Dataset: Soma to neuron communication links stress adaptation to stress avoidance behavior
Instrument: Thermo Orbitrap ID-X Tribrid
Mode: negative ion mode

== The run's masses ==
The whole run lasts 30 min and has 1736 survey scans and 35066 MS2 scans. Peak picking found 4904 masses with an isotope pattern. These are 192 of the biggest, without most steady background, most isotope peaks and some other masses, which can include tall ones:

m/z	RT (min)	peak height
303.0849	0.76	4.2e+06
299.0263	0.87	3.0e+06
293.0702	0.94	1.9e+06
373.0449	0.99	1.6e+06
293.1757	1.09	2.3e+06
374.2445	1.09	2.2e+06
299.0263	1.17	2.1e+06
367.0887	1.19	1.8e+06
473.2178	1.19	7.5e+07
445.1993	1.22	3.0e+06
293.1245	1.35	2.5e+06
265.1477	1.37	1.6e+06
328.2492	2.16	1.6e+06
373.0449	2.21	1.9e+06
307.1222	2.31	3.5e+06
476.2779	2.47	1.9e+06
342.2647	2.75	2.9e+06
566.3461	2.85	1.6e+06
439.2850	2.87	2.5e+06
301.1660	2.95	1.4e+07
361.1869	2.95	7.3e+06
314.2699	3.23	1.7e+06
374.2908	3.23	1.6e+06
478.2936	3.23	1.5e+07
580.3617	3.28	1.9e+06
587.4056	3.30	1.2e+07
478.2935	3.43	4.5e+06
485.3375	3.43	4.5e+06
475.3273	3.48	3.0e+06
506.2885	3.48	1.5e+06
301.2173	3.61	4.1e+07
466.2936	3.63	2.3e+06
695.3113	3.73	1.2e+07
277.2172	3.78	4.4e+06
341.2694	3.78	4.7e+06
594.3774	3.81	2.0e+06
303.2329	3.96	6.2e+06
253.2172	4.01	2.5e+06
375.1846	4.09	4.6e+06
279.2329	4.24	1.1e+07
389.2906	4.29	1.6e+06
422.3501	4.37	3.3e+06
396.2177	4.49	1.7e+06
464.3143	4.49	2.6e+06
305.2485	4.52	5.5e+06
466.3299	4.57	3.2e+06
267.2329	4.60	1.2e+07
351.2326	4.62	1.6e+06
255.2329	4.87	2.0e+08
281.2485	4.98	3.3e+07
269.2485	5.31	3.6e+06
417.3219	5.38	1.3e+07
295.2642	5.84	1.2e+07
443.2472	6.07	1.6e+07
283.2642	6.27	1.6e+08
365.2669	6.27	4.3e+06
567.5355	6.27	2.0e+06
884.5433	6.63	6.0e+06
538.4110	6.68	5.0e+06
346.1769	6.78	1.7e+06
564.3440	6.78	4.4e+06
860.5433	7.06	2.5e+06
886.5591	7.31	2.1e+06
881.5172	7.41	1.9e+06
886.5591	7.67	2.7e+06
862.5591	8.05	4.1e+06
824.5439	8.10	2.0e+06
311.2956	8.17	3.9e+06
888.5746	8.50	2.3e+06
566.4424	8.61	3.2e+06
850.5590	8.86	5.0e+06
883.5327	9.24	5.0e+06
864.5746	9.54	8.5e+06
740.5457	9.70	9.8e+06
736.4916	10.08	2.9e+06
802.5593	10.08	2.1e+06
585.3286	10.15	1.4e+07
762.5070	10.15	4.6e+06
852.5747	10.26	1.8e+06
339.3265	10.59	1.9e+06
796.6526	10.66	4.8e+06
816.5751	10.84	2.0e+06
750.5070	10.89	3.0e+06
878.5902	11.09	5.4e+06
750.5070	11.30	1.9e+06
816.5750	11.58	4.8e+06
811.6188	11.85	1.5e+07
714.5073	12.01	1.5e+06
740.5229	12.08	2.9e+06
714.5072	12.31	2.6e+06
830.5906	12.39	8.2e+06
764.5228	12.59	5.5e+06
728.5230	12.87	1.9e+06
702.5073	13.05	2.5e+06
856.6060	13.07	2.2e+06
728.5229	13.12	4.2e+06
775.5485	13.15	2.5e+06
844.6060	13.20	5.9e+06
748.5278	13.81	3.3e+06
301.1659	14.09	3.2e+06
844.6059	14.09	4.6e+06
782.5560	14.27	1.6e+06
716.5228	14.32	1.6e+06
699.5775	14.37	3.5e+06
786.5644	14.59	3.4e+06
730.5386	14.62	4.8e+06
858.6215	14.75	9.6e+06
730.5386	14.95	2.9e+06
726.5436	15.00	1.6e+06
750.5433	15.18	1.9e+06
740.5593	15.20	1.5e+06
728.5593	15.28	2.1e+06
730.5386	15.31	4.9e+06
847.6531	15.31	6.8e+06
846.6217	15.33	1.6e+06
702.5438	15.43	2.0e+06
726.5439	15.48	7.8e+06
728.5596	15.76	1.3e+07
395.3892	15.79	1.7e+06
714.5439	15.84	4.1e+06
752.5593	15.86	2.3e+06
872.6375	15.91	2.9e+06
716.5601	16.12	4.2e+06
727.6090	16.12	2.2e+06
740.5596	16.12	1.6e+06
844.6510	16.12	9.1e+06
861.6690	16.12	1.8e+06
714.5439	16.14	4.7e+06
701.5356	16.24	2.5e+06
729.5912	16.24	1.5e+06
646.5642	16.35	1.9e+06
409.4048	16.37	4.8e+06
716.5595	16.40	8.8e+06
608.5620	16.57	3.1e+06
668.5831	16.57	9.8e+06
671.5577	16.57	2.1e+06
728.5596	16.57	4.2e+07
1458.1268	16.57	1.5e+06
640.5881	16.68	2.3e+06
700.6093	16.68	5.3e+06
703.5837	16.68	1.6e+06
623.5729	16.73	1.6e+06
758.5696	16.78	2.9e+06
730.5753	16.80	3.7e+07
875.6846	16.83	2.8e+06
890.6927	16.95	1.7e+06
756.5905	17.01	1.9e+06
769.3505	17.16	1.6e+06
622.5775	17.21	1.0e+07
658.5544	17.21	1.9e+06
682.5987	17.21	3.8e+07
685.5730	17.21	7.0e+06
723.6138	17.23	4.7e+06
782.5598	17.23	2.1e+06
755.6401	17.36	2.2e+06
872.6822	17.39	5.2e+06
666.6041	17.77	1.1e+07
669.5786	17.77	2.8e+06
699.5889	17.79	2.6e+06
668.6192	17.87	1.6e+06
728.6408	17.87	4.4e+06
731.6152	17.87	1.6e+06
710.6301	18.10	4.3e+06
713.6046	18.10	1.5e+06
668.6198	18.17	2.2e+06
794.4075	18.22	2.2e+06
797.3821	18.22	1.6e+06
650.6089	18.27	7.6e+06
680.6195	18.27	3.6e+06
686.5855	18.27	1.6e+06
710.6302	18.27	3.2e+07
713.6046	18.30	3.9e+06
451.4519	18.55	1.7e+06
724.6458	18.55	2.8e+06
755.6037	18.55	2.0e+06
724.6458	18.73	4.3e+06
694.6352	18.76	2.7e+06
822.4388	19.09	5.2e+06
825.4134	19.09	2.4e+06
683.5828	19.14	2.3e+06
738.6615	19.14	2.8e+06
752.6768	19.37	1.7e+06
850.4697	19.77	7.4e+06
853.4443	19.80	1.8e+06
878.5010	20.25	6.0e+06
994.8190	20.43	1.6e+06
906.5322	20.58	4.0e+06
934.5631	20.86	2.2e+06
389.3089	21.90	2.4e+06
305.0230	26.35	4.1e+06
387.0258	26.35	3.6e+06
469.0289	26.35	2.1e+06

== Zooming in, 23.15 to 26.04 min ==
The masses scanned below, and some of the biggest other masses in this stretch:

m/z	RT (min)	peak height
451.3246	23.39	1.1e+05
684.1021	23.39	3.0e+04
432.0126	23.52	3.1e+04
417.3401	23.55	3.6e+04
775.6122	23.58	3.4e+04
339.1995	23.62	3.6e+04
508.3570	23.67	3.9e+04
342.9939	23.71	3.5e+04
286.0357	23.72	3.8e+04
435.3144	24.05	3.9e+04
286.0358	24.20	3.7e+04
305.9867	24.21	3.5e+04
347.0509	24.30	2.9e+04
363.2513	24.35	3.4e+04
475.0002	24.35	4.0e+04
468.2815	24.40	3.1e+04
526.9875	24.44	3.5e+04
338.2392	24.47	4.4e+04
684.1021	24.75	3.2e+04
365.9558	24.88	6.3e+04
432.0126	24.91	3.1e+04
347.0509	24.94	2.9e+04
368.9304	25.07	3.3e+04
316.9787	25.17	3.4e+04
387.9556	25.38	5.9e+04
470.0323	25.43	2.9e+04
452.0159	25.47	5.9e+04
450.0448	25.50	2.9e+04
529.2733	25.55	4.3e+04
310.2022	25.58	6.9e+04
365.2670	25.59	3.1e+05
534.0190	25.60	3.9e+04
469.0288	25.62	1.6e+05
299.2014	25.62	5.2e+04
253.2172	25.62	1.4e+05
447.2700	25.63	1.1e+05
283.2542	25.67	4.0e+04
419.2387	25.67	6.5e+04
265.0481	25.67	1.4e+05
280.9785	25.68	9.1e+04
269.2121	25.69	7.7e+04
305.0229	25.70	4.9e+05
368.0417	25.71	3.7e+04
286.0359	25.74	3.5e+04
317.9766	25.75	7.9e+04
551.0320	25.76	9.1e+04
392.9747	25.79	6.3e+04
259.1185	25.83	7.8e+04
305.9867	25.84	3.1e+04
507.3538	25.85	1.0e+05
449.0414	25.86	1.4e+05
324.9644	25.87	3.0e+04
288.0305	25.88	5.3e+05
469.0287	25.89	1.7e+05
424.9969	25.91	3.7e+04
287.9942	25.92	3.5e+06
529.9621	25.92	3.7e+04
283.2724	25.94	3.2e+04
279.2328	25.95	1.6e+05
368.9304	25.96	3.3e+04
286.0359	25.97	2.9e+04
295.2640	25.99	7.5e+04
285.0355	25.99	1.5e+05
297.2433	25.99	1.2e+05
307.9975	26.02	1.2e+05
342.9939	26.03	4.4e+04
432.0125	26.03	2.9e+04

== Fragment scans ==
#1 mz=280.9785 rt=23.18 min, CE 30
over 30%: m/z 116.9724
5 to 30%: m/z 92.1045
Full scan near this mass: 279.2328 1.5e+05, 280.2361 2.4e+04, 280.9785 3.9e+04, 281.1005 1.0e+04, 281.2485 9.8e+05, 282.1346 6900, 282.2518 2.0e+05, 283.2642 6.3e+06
Likely salt cluster ion: C6H9O6ClNa3-. This scan alone may not settle the call. (p = 0.93) The spectrum may be mixed.

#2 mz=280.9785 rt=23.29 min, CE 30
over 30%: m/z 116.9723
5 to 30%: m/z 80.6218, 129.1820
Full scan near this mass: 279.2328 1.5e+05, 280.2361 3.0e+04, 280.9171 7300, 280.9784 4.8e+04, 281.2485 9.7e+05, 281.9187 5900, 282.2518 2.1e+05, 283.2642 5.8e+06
Likely salt cluster ion: C6H9O6ClNa3-. This scan alone may not settle the call. (p = 0.93) The spectrum may be mixed.

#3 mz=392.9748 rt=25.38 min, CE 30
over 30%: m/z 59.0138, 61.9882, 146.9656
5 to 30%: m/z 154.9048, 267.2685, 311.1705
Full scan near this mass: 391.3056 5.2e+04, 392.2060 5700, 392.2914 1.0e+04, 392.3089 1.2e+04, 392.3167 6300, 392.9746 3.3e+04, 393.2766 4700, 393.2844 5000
Likely salt cluster ion: C6H9N2O12Na4-. (p = 0.94) The spectrum may be mixed.

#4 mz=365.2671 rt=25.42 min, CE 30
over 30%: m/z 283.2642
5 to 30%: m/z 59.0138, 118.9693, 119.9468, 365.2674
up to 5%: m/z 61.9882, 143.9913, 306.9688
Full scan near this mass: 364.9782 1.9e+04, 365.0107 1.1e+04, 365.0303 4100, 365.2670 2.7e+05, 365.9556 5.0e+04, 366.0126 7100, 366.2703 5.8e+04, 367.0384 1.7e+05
Ion formula probably C20H38NaO4-. Another ion of the same compound would help confirm this. (p = 0.78).
Peak formulas, by exact mass:
59.0138 = C2H3O2-
283.2642 = C18H35O2- loss of C2H3NaO2
365.2674 = C20H38NaO4- (precursor)

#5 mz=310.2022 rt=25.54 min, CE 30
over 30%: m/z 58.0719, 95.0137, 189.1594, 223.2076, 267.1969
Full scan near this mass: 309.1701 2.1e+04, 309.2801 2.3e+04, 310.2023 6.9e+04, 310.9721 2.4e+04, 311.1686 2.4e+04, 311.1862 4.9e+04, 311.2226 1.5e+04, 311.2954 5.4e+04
Ion formula C17H28NO4-; adduct and structure open. (p = 0.91).
Possible structures for C17H29NO4 [M-H]- (probability):
CCCCCCCCCC(C)C(=O)C12OC1C(C)(O)NC2=O: 5%
CCCCCCCCCCCC(=O)C12OC1C(C)(O)NC2=O: 5%
not listed: 90%
Peak formulas, by exact mass:
95.0137 = C5H3O2-
223.2076 = C15H27O- loss of C2HNO3
267.1969 = C16H27O3- loss of HNCO

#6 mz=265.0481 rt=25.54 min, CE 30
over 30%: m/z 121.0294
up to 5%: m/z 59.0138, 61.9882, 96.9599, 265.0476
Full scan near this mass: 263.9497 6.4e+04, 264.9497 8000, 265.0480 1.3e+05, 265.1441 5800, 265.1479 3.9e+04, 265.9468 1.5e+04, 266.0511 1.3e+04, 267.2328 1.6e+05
Best formula C9H15O7P as [M-H]-; not identified further.
Peak formulas, by exact mass:
121.0294 = C7H5O2-
265.0476 = C9H14O7P- (precursor)

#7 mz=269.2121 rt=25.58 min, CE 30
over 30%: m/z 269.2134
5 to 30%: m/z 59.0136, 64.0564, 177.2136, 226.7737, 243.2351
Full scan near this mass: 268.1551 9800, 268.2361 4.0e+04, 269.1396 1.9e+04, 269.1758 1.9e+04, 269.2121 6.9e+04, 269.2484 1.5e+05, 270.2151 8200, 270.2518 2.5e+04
Ion formula probably C16H29O3-. The spectrum may be mixed.

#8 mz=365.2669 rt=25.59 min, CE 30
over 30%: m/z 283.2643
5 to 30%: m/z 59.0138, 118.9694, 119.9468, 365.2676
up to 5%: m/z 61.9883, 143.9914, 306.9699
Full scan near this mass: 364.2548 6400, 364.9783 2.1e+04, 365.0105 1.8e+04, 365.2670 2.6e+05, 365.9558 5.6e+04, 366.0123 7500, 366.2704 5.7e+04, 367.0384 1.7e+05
Ion formula probably C20H38NaO4-. Another ion of the same compound would help confirm this. (p = 0.73).
Peak formulas, by exact mass:
59.0138 = C2H3O2-
283.2643 = C18H35O2- loss of C2H3NaO2
365.2676 = C20H38NaO4- (precursor)

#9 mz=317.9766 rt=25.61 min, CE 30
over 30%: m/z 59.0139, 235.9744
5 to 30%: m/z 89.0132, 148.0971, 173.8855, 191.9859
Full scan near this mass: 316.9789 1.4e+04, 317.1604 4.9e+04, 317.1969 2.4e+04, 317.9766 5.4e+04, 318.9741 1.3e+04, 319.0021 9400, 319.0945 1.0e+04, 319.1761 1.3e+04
Likely salt cluster ion: C6H11NO8PNaK-. This scan alone may not settle the call. (p = 0.93)

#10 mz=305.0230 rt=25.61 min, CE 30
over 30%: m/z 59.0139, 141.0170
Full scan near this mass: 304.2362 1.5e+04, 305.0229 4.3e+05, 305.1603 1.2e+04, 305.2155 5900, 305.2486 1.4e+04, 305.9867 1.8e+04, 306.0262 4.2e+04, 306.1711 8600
Likely salt cluster ion: C8H12O8Na3-. (p = 0.97)

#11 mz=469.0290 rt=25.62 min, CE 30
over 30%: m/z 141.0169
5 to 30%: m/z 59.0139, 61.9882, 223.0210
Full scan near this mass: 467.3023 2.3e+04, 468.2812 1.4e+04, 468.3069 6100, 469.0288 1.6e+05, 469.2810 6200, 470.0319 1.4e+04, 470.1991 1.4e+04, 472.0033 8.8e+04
Likely salt cluster ion: C12H18O12Na5-. (p = 0.92)

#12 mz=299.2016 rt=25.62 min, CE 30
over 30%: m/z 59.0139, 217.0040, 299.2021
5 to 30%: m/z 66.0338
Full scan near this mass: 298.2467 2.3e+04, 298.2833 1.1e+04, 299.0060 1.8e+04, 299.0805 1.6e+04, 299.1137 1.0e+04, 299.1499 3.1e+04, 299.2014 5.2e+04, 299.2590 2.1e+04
Ion formula probably C20H27O2-. This scan alone may not settle the call. The spectrum may be mixed.

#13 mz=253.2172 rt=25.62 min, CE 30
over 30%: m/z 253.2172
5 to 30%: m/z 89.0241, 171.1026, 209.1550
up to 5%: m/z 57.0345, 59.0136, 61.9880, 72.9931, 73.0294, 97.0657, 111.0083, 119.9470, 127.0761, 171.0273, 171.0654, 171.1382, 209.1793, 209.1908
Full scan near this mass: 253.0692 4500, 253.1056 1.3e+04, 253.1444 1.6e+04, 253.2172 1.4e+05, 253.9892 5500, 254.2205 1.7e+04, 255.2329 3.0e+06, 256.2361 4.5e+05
Ion formula C16H29O2-; adduct and structure open.

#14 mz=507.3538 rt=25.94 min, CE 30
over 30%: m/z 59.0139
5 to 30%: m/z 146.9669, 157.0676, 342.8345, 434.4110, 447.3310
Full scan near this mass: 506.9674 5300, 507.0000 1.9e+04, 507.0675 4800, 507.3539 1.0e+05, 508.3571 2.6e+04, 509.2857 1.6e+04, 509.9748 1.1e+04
Tentative formulas, best first: C26H51O9-, score 0.17.

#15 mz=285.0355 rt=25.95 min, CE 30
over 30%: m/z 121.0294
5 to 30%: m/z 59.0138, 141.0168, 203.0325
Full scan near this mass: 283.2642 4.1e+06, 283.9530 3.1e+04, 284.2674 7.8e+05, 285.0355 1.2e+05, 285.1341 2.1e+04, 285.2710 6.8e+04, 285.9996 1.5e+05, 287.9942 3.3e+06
Tentative formulas, best first: C10H9N2O8-, score 0.26. The spectrum may be mixed.

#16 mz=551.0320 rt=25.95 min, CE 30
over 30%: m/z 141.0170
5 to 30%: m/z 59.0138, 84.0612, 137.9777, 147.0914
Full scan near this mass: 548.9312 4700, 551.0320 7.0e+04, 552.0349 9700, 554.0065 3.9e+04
Likely salt cluster ion: C14H21O14Na6-. This scan alone may not settle the call. (p = 0.92)

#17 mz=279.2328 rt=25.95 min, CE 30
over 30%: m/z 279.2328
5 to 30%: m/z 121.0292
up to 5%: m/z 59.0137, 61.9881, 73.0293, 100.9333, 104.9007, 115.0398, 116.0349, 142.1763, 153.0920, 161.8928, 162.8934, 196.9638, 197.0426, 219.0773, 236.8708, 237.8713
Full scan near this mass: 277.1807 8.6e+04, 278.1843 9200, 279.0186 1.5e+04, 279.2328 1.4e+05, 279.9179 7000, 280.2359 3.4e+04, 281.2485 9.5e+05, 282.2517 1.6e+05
Ion formula C18H31O2-; adduct and structure open.

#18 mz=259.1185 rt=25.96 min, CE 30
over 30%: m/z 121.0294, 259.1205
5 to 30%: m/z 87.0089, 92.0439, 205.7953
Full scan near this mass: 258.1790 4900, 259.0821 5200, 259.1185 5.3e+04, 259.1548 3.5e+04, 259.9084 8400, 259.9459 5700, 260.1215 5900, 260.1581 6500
Ion formula probably C12H19O6-. (p = 0.75).
Peak formulas, by exact mass:
87.0089 = C3H3O3-
121.0294 = C7H5O2-
259.1205 = C12H19O6- (precursor)

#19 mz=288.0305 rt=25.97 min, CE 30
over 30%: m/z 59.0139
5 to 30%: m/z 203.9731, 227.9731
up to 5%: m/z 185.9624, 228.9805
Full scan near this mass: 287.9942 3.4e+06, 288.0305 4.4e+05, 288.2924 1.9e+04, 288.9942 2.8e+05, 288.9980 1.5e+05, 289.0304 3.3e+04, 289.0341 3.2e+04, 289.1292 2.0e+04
Tentative formulas, best first: C7H15NO7PS-, score 0.13. The spectrum may be mixed.

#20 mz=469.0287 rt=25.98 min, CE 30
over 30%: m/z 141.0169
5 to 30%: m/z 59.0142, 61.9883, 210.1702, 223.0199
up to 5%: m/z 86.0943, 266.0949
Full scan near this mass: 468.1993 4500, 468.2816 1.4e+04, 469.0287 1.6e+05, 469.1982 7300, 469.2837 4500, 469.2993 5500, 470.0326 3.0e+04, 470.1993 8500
Likely salt cluster ion: C12H18O12Na5-. (p = 0.92)

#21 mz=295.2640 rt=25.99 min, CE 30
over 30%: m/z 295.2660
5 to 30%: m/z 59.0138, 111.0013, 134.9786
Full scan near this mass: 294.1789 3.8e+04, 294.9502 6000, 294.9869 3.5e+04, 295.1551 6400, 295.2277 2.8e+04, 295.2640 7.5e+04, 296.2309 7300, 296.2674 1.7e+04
Ion formula probably C19H35O2-. The spectrum may be mixed.

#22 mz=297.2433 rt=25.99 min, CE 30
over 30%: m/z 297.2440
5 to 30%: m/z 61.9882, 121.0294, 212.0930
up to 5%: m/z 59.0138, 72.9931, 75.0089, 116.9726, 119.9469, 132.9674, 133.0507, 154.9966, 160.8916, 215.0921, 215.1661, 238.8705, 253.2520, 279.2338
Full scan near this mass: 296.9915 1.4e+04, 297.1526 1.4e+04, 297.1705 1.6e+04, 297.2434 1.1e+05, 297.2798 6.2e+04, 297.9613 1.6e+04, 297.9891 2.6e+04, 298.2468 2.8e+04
Ion formula C18H33O3-; adduct and structure open. The spectrum may be mixed.

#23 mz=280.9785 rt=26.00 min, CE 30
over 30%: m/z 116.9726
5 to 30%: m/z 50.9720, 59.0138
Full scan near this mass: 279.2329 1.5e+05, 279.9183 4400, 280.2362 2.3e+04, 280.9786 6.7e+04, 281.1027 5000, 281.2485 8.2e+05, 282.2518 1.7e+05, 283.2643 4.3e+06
Likely salt cluster ion: C6H9O6ClNa3-. (p = 0.94) The spectrum may be mixed.

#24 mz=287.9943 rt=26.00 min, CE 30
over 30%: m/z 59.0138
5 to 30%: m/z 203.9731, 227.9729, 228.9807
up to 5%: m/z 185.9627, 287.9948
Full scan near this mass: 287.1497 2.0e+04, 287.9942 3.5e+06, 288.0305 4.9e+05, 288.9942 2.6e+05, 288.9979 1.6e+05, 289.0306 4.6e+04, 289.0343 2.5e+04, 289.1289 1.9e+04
Losses from the precursor: C2H4O2 to 227.9729. Tentative formulas, best first: C8H8N3O5P2-, score 0.68. The first would be C8H9N3O5P2 as [M-H]-. Under C8H8N3O5P2-: fragments: 227.9729 C6H4N3O3P2-, 203.9731 C4H4N3O3P2-, 59.0138 C2H3O2-.

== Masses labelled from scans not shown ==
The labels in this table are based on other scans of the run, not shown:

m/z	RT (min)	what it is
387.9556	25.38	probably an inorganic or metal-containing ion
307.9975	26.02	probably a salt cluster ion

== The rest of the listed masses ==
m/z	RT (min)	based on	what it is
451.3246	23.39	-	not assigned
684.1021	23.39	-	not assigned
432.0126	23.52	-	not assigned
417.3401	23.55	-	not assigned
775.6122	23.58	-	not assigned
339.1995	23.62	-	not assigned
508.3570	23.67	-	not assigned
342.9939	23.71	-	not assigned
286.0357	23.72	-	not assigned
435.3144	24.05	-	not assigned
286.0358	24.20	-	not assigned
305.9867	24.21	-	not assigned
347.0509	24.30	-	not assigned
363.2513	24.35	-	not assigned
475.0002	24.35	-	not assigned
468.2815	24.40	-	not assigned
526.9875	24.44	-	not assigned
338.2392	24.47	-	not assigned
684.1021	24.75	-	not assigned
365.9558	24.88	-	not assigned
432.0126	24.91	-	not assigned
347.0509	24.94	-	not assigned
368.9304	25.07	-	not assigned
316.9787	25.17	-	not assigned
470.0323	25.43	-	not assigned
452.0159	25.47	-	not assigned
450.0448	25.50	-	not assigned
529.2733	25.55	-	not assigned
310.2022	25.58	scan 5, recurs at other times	C17H28NO4- (perhaps background, or a peak's tail)
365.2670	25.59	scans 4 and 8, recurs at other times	tentatively C20H38NaO4- (perhaps background, or a peak's tail)
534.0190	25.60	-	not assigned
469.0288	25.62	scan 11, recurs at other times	probably a salt cluster ion (perhaps background, or a peak's tail)
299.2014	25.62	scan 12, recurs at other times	tentatively C20H27O2- (the spectrum may be mixed) (perhaps background, or a peak's tail)
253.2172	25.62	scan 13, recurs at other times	probably C16H29O2- (perhaps background, or a peak's tail)
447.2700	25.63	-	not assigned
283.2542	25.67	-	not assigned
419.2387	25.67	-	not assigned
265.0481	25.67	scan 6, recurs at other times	probably C9H15O7P [M-H]- (perhaps background, or a peak's tail)
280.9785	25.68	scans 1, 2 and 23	probably a salt cluster ion
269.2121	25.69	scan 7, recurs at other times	tentatively C16H29O3- (the spectrum may be mixed) (perhaps background, or a peak's tail)
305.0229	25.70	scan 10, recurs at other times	probably a salt cluster ion (perhaps background, or a peak's tail)
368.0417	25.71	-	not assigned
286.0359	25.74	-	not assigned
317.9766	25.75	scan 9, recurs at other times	probably a salt cluster ion (perhaps background, or a peak's tail)
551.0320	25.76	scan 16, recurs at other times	probably a salt cluster ion (perhaps background, or a peak's tail)
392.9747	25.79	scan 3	probably a salt cluster ion
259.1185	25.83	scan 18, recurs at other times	tentatively C12H19O6- (perhaps background, or a peak's tail)
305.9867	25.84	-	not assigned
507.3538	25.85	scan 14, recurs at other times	not assigned (perhaps background, or a peak's tail)
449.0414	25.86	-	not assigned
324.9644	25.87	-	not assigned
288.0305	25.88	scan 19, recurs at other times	not assigned (perhaps background, or a peak's tail)
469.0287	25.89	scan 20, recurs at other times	probably a salt cluster ion (perhaps background, or a peak's tail)
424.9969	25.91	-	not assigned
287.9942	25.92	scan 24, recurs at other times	not assigned (perhaps background, or a peak's tail)
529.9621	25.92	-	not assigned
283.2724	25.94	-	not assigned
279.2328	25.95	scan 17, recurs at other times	probably C18H31O2- (perhaps background, or a peak's tail)
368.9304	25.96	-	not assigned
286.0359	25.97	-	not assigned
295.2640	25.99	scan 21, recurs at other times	tentatively C19H35O2- (the spectrum may be mixed) (perhaps background, or a peak's tail)
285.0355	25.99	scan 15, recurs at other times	not assigned (perhaps background, or a peak's tail)
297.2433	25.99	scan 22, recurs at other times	probably C18H33O3- (the spectrum may be mixed) (perhaps background, or a peak's tail)
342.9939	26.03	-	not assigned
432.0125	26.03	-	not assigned